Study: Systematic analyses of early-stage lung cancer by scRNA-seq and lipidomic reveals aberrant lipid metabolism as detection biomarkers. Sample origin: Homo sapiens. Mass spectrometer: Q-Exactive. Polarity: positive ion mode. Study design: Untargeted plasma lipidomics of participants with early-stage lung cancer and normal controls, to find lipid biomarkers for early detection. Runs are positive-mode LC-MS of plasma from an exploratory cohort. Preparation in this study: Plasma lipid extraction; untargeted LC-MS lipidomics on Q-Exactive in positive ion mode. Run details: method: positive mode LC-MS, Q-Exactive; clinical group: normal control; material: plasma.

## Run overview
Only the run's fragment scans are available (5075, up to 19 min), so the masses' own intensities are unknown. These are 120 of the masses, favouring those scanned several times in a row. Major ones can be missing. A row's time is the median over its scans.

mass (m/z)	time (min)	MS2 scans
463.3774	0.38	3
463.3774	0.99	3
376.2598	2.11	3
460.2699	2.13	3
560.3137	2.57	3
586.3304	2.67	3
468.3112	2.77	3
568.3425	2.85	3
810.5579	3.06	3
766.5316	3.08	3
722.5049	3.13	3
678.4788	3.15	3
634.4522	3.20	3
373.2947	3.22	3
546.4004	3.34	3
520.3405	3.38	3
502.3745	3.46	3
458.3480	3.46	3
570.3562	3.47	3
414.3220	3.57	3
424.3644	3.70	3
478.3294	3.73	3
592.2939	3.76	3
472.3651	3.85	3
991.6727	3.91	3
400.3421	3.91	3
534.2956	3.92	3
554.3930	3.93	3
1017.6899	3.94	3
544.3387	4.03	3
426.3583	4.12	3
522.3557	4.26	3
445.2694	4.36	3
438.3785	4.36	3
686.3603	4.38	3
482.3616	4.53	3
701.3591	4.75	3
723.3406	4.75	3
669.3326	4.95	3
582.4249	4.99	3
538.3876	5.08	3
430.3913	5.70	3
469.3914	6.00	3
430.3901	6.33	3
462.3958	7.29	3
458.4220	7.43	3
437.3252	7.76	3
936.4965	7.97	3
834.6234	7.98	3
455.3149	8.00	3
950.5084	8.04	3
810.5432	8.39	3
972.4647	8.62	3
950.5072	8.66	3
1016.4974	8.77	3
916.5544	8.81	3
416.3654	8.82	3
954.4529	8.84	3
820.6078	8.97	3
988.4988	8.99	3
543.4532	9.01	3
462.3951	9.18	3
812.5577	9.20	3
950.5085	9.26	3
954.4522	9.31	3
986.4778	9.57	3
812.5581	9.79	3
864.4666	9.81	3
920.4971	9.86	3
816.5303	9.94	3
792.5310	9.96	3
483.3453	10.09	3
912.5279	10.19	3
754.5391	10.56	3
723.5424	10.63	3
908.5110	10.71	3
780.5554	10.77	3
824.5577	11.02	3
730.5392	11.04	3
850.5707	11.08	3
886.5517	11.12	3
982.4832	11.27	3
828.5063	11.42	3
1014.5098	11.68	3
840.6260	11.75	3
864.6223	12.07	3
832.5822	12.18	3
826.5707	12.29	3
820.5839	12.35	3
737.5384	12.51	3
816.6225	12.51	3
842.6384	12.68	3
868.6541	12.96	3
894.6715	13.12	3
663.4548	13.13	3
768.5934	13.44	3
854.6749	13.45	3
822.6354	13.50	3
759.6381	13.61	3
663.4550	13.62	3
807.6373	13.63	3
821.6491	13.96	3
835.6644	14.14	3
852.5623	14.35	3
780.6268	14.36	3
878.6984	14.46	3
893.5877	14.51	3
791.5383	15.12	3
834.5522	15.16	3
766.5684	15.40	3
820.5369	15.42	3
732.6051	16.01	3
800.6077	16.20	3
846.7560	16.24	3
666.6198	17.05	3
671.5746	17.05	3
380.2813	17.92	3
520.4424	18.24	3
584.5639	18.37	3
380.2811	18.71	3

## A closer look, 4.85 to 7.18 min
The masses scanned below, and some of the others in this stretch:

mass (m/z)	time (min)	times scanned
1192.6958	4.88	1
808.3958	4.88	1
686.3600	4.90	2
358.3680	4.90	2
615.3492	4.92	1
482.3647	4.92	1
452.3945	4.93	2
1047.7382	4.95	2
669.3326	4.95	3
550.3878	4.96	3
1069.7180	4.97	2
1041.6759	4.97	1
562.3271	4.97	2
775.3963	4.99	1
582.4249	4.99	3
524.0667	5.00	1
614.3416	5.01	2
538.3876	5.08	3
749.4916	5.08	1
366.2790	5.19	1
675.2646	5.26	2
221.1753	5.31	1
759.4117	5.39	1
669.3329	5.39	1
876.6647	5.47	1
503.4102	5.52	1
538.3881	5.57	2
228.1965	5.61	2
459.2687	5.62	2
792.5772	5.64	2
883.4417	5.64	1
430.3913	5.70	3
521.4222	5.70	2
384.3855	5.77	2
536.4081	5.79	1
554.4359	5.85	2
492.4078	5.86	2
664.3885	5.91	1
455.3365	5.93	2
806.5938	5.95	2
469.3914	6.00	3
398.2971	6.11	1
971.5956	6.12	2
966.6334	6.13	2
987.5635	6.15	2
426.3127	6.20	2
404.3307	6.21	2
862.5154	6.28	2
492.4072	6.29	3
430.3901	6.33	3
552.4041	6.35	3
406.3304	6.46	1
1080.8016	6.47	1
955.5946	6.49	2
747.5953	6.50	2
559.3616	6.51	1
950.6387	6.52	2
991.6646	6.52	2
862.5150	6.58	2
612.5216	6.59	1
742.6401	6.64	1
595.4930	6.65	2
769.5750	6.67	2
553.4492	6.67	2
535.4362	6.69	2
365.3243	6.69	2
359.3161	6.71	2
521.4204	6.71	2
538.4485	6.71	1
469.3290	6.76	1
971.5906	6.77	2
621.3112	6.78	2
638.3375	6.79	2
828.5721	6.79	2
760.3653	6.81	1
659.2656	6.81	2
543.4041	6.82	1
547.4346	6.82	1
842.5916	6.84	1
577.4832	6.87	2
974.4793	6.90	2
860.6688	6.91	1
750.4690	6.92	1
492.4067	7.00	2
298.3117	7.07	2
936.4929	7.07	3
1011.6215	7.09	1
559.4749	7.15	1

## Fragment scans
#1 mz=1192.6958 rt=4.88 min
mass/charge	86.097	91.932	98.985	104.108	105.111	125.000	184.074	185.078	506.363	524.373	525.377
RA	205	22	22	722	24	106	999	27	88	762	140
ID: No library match. No confident formula. Low-mass fragments fit 104.108 C5H14NO+, 86.097 C5H12N+.

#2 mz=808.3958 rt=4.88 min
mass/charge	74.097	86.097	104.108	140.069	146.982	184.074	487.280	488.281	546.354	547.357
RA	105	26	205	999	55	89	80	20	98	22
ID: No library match. No confident formula. Low-mass fragments fit 104.108 C5H14NO+, 74.097 C4H12N+.

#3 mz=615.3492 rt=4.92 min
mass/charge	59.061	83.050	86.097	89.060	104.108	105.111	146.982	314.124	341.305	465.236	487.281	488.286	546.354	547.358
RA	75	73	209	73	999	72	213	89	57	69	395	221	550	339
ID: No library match. No confident formula. Low-mass fragments fit 104.108 C5H14NO+, 89.060 C4H9O2+, 86.097 C5H12N+, 59.061 C2H7N2+.

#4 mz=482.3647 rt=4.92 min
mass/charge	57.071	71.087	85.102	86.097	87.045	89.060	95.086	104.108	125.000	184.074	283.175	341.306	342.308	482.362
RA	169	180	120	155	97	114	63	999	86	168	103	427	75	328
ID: Tentatively the lipid LPC O-16:0 (C24H52NO6P, [M+H]+). This scan alone may not settle the call. (p = 0.60)

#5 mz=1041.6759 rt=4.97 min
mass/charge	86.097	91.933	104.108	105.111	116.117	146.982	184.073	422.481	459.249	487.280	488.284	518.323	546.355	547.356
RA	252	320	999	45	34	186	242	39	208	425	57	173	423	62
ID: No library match. No confident formula. Low-mass fragments fit 104.108 C5H14NO+, 86.097 C5H12N+.

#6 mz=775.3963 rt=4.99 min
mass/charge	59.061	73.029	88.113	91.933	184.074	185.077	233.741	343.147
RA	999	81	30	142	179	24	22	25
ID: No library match. No confident formula. Low-mass fragments fit 73.029 C3H5O2+, 59.061 C2H7N2+.

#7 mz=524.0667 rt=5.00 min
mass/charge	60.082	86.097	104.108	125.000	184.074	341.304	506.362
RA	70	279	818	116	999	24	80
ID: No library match. No confident formula. Low-mass fragments fit 104.108 C5H14NO+, 86.097 C5H12N+, 60.082 C3H10N+.

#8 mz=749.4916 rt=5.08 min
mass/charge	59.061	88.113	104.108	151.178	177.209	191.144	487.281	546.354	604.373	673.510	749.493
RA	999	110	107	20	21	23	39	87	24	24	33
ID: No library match. No confident formula. Low-mass fragments fit 104.108 C5H14NO+, 88.113 C5H14N+, 59.061 C2H7N2+.

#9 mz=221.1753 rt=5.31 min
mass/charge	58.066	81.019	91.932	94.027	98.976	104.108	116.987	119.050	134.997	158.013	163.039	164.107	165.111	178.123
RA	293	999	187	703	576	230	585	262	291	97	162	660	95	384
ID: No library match. Tentative formulas, best first: C12H21N4+ 0.08. Low-mass fragments fit 58.066 C3H8N+.

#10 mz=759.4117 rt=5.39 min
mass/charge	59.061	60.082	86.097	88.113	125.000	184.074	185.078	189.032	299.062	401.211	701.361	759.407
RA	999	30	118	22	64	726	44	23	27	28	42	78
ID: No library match. No confident formula. Low-mass fragments fit 86.097 C5H12N+, 59.061 C2H7N2+.

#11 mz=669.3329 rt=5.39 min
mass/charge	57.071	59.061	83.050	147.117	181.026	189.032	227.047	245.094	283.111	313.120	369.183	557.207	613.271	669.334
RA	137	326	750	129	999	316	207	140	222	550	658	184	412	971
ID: Likely formula C34H54O9P2 ([M+H]+, ion C34H55O9P2+). This scan alone may not settle the call. (p = 0.77).
Candidates for C34H54O9P2 [M+H]+, with the chance of each:
- COP(=O)(OCC1(CO)COP(=O)(Oc2ccc(C(C)(C)C)cc2C(C)(C)C)OC1)Oc1ccc(C(C)(C)C)cc1C(C)(C)C (in silico) (0.14)
- not listed (0.86)

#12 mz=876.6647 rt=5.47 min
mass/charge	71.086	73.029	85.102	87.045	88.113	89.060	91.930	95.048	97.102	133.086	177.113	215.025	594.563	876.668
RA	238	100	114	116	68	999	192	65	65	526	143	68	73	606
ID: Tentatively CCCCCCCCCCCCCCCCOCCOCCOCCOCCOCCOCCOCCOCCOCCOCCOCCOCCOCCOCCO or a related isomer (C44H90O15, [M+NH4]+). (p = 0.57) Class: Organooxygen compounds.

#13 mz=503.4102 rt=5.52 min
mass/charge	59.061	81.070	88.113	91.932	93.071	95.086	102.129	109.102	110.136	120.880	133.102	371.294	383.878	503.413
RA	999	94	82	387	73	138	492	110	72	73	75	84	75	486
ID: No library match. No confident formula. Low-mass fragments fit 102.129 C6H16N+, 95.086 C7H11+, 88.113 C5H14N+, 81.070 C6H9+, 59.061 C2H7N2+.

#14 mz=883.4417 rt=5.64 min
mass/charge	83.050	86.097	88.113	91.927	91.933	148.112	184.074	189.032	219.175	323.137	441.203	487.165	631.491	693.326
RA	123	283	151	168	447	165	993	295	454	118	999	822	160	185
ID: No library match. No confident formula. Low-mass fragments fit 88.113 C5H14N+, 86.097 C5H12N+.

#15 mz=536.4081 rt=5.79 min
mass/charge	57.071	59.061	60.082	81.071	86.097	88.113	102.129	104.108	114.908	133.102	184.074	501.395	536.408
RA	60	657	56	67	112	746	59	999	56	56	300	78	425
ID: Best ion formula, uncertain: C28H59NO6P+. The call may need more than this one scan. (p = 0.53)

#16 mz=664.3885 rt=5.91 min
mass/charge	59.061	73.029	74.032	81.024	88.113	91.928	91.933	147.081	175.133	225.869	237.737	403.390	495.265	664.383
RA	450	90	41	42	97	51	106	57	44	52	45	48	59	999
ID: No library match. No confident formula. Low-mass fragments fit 88.113 C5H14N+, 73.029 C3H5O2+, 59.061 C2H7N2+.

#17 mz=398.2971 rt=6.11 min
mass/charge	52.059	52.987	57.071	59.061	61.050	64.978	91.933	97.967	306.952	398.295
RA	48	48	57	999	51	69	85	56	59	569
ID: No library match. No confident formula. Low-mass fragments fit 59.061 C2H7N2+, 57.071 C4H9+.

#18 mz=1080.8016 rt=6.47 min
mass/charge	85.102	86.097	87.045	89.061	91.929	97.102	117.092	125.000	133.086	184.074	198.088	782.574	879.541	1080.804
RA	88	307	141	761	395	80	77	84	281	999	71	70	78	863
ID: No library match. No confident formula. Low-mass fragments fit 97.102 C7H13+, 89.061 C4H9O2+, 87.045 C4H7O2+, 86.097 C5H12N+, 85.102 C6H13+.

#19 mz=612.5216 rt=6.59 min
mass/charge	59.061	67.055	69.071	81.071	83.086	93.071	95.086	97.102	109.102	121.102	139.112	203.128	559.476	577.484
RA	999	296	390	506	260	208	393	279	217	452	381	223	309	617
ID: Best ion formula, uncertain: C36H70NO6+. (p = 0.53)

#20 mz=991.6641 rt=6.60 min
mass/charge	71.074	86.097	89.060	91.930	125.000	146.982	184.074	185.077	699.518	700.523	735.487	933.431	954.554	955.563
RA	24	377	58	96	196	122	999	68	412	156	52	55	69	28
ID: Tentatively the lipid LPC 16:0 (C24H50NO7P, [2M+H]+). This ion alone may not settle the call. (p = 0.65)

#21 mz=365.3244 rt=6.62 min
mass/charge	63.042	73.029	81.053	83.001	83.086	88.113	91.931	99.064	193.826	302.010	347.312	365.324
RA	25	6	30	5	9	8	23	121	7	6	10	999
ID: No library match. No confident formula. Low-mass fragments fit 88.113 C5H14N+, 83.086 C6H11+.

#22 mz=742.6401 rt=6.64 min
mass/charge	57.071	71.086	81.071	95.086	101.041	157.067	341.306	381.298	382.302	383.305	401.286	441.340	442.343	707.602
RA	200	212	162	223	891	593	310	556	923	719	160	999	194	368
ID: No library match. No confident formula. Low-mass fragments fit 95.086 C7H11+, 81.071 C6H9+, 71.086 C5H11+, 57.071 C4H9+.

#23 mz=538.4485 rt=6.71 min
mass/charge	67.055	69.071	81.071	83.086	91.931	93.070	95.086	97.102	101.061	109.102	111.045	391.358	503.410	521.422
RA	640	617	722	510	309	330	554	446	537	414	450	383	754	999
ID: Likely formula C32H56O5 ([M+NH4]+, ion C32H60NO5+). This scan alone may not settle the call. (p = 0.71)

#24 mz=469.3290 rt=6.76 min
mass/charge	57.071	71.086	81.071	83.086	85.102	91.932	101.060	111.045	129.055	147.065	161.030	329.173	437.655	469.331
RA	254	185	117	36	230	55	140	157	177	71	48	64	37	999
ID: Best ion formula, uncertain: C28H46NaO4+. This ion alone may not settle the call. (p = 0.59)

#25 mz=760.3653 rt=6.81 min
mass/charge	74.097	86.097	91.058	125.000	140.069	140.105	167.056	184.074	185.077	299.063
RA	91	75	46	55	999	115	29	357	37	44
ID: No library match. No confident formula. Low-mass fragments fit 86.097 C5H12N+, 74.097 C4H12N+.

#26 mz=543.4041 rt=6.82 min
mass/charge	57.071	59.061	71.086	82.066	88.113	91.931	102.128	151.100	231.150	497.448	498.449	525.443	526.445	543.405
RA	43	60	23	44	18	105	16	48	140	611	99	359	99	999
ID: Best ion formula, uncertain: C32H56NaO5+. This ion alone may not settle the call.

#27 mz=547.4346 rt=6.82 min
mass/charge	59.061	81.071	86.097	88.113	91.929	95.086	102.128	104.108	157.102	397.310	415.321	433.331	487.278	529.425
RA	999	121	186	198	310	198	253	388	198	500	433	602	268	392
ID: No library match. No confident formula. Precursor loses H2O to 529.425. Low-mass fragments fit 104.108 C5H14NO+, 102.128 C6H16N+, 95.086 C7H11+, 88.113 C5H14N+, 59.061 C2H7N2+.

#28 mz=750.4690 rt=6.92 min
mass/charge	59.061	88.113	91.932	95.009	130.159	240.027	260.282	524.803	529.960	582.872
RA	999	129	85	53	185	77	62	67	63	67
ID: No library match. No confident formula. Low-mass fragments fit 130.159 C8H20N+, 88.113 C5H14N+, 59.061 C2H7N2+.

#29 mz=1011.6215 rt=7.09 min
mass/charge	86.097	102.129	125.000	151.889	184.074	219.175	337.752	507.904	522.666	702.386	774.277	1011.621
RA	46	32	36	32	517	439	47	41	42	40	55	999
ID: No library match. No confident formula. Low-mass fragments fit 102.129 C6H16N+, 86.097 C5H12N+.

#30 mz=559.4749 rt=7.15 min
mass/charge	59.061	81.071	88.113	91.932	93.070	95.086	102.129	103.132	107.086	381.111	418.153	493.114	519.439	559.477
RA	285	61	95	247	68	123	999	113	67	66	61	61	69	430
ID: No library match. No confident formula. Low-mass fragments fit 102.129 C6H16N+, 95.086 C7H11+, 93.070 C7H9+, 88.113 C5H14N+, 59.061 C2H7N2+.

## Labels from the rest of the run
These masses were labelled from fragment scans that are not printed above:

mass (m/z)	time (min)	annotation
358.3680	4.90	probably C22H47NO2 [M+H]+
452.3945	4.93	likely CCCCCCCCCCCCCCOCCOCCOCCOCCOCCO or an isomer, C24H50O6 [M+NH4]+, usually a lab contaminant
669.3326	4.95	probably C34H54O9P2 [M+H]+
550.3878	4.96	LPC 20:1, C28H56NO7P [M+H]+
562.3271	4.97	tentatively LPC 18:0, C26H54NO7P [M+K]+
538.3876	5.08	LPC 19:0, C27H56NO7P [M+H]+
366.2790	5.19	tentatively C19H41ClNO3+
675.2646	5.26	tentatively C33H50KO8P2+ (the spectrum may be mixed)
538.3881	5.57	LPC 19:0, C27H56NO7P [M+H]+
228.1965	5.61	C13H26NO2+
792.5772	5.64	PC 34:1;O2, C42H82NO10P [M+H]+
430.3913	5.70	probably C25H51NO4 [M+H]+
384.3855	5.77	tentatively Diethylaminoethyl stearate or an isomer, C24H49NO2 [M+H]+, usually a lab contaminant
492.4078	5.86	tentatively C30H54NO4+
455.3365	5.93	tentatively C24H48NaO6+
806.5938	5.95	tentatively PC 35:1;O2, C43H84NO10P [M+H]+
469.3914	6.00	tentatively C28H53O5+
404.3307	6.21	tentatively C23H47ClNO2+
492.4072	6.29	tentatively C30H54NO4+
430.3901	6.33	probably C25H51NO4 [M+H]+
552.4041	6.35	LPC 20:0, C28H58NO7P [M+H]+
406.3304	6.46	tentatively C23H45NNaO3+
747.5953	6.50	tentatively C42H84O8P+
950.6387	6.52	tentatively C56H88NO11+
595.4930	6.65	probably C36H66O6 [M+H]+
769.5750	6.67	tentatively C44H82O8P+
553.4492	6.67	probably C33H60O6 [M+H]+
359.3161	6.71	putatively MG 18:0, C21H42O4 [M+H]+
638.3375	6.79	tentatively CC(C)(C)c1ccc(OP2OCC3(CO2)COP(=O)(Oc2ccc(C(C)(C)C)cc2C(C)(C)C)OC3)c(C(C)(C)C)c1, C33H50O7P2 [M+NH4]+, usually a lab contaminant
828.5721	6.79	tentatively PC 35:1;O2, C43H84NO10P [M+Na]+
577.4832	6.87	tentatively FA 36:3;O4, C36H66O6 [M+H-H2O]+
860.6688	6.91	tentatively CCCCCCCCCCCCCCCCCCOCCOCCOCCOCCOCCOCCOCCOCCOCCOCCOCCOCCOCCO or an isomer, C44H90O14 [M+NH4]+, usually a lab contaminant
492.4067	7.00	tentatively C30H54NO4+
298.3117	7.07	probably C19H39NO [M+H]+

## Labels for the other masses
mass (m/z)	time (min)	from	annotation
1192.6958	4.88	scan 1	not assigned
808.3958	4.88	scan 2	not assigned
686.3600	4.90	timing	probably [M+NH4]+ of the molecule that gives 669.3326 (C34H54O9P2)
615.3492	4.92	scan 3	not assigned
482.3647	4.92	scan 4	tentatively LPC O-16:0, C24H52NO6P [M+H]+
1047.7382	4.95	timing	probably [2M+H]+ of the molecule that gives 562.3271 (tentatively LPC 18:0)
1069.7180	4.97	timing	probably [2M+Na]+ of the molecule that gives 562.3271 (tentatively LPC 18:0)
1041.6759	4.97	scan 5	not assigned
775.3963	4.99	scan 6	not assigned
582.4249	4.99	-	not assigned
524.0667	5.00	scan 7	not assigned
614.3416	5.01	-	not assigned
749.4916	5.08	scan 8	not assigned
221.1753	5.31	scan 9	not assigned
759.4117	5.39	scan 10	not assigned
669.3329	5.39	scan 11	probably C34H54O9P2 [M+H]+
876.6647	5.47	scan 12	tentatively CCCCCCCCCCCCCCCCOCCOCCOCCOCCOCCOCCOCCOCCOCCOCCOCCOCCOCCOCCO or an isomer, C44H90O15 [M+NH4]+, usually a lab contaminant
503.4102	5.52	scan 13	not assigned
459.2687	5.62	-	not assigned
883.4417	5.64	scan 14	not assigned
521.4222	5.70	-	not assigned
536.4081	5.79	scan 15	tentatively C28H59NO6P+
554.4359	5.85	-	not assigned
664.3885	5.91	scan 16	not assigned
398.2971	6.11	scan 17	not assigned
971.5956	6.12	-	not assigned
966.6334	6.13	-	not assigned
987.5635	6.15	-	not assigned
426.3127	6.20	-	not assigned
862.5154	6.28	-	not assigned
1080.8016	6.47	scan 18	not assigned
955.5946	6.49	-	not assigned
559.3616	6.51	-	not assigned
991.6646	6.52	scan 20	tentatively LPC 16:0, C24H50NO7P [2M+H]+
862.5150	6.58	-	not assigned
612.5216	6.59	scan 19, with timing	probably [M+NH4]+ of the molecule that gives 595.4930 (C36H66O6)
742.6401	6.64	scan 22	not assigned
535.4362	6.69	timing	probably [M+H-H2O]+ of the molecule that gives 553.4492 (C33H60O6)
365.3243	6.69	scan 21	not assigned
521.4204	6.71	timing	probably [M+H]+ of the molecule that gives 538.4485 (C32H56O5)
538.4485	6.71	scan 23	probably C32H56O5 [M+NH4]+
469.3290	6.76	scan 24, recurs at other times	tentatively C28H46NaO4+ (perhaps background, or a peak's tail)
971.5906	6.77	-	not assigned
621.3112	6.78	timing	probably [M+H]+ of the molecule that gives 638.3375 (C33H50O7P2), usually a lab contaminant
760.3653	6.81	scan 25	not assigned
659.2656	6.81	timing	probably [M+K]+ of the molecule that gives 638.3375 (C33H50O7P2), usually a lab contaminant
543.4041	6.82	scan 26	tentatively C32H56NaO5+
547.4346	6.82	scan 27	not assigned
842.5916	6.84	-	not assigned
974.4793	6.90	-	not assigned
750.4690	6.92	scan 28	not assigned
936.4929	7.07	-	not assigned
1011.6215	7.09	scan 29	not assigned
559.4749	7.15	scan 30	not assigned

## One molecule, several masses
- At 4.95 min, 2 masses probably come from one molecule, C34H54O9P2: 669.3326 [M+H]+ and 686.3600 [M+NH4]+.
- At 4.97 min, 3 masses probably come from one molecule, tentatively LPC 18:0 (C26H54NO7P): 562.3271 [M+K]+, 1047.7382 [2M+H]+ and 1069.7180 [2M+Na]+.
- At 6.65 min, 2 masses probably come from one molecule, C36H66O6: 595.4930 [M+H]+ and 612.5216 [M+NH4]+.
- At 6.67 min, 2 masses probably come from one molecule, C33H60O6: 553.4492 [M+H]+ and 535.4362 [M+H-H2O]+.
- At 6.71 min, 2 masses probably come from one molecule, C32H56O5: 538.4485 [M+NH4]+ and 521.4204 [M+H]+.
- At 6.79 min, 3 masses probably come from one molecule, tentatively CC(C)(C)c1ccc(OP2OCC3(CO2)COP(=O)(Oc2ccc(C(C)(C)C)cc2C(C)(C)C)OC3)c(C(C)(C)C)c1 (C33H50O7P2), usually a lab contaminant: 638.3375 [M+NH4]+, 621.3112 [M+H]+ and 659.2656 [M+K]+.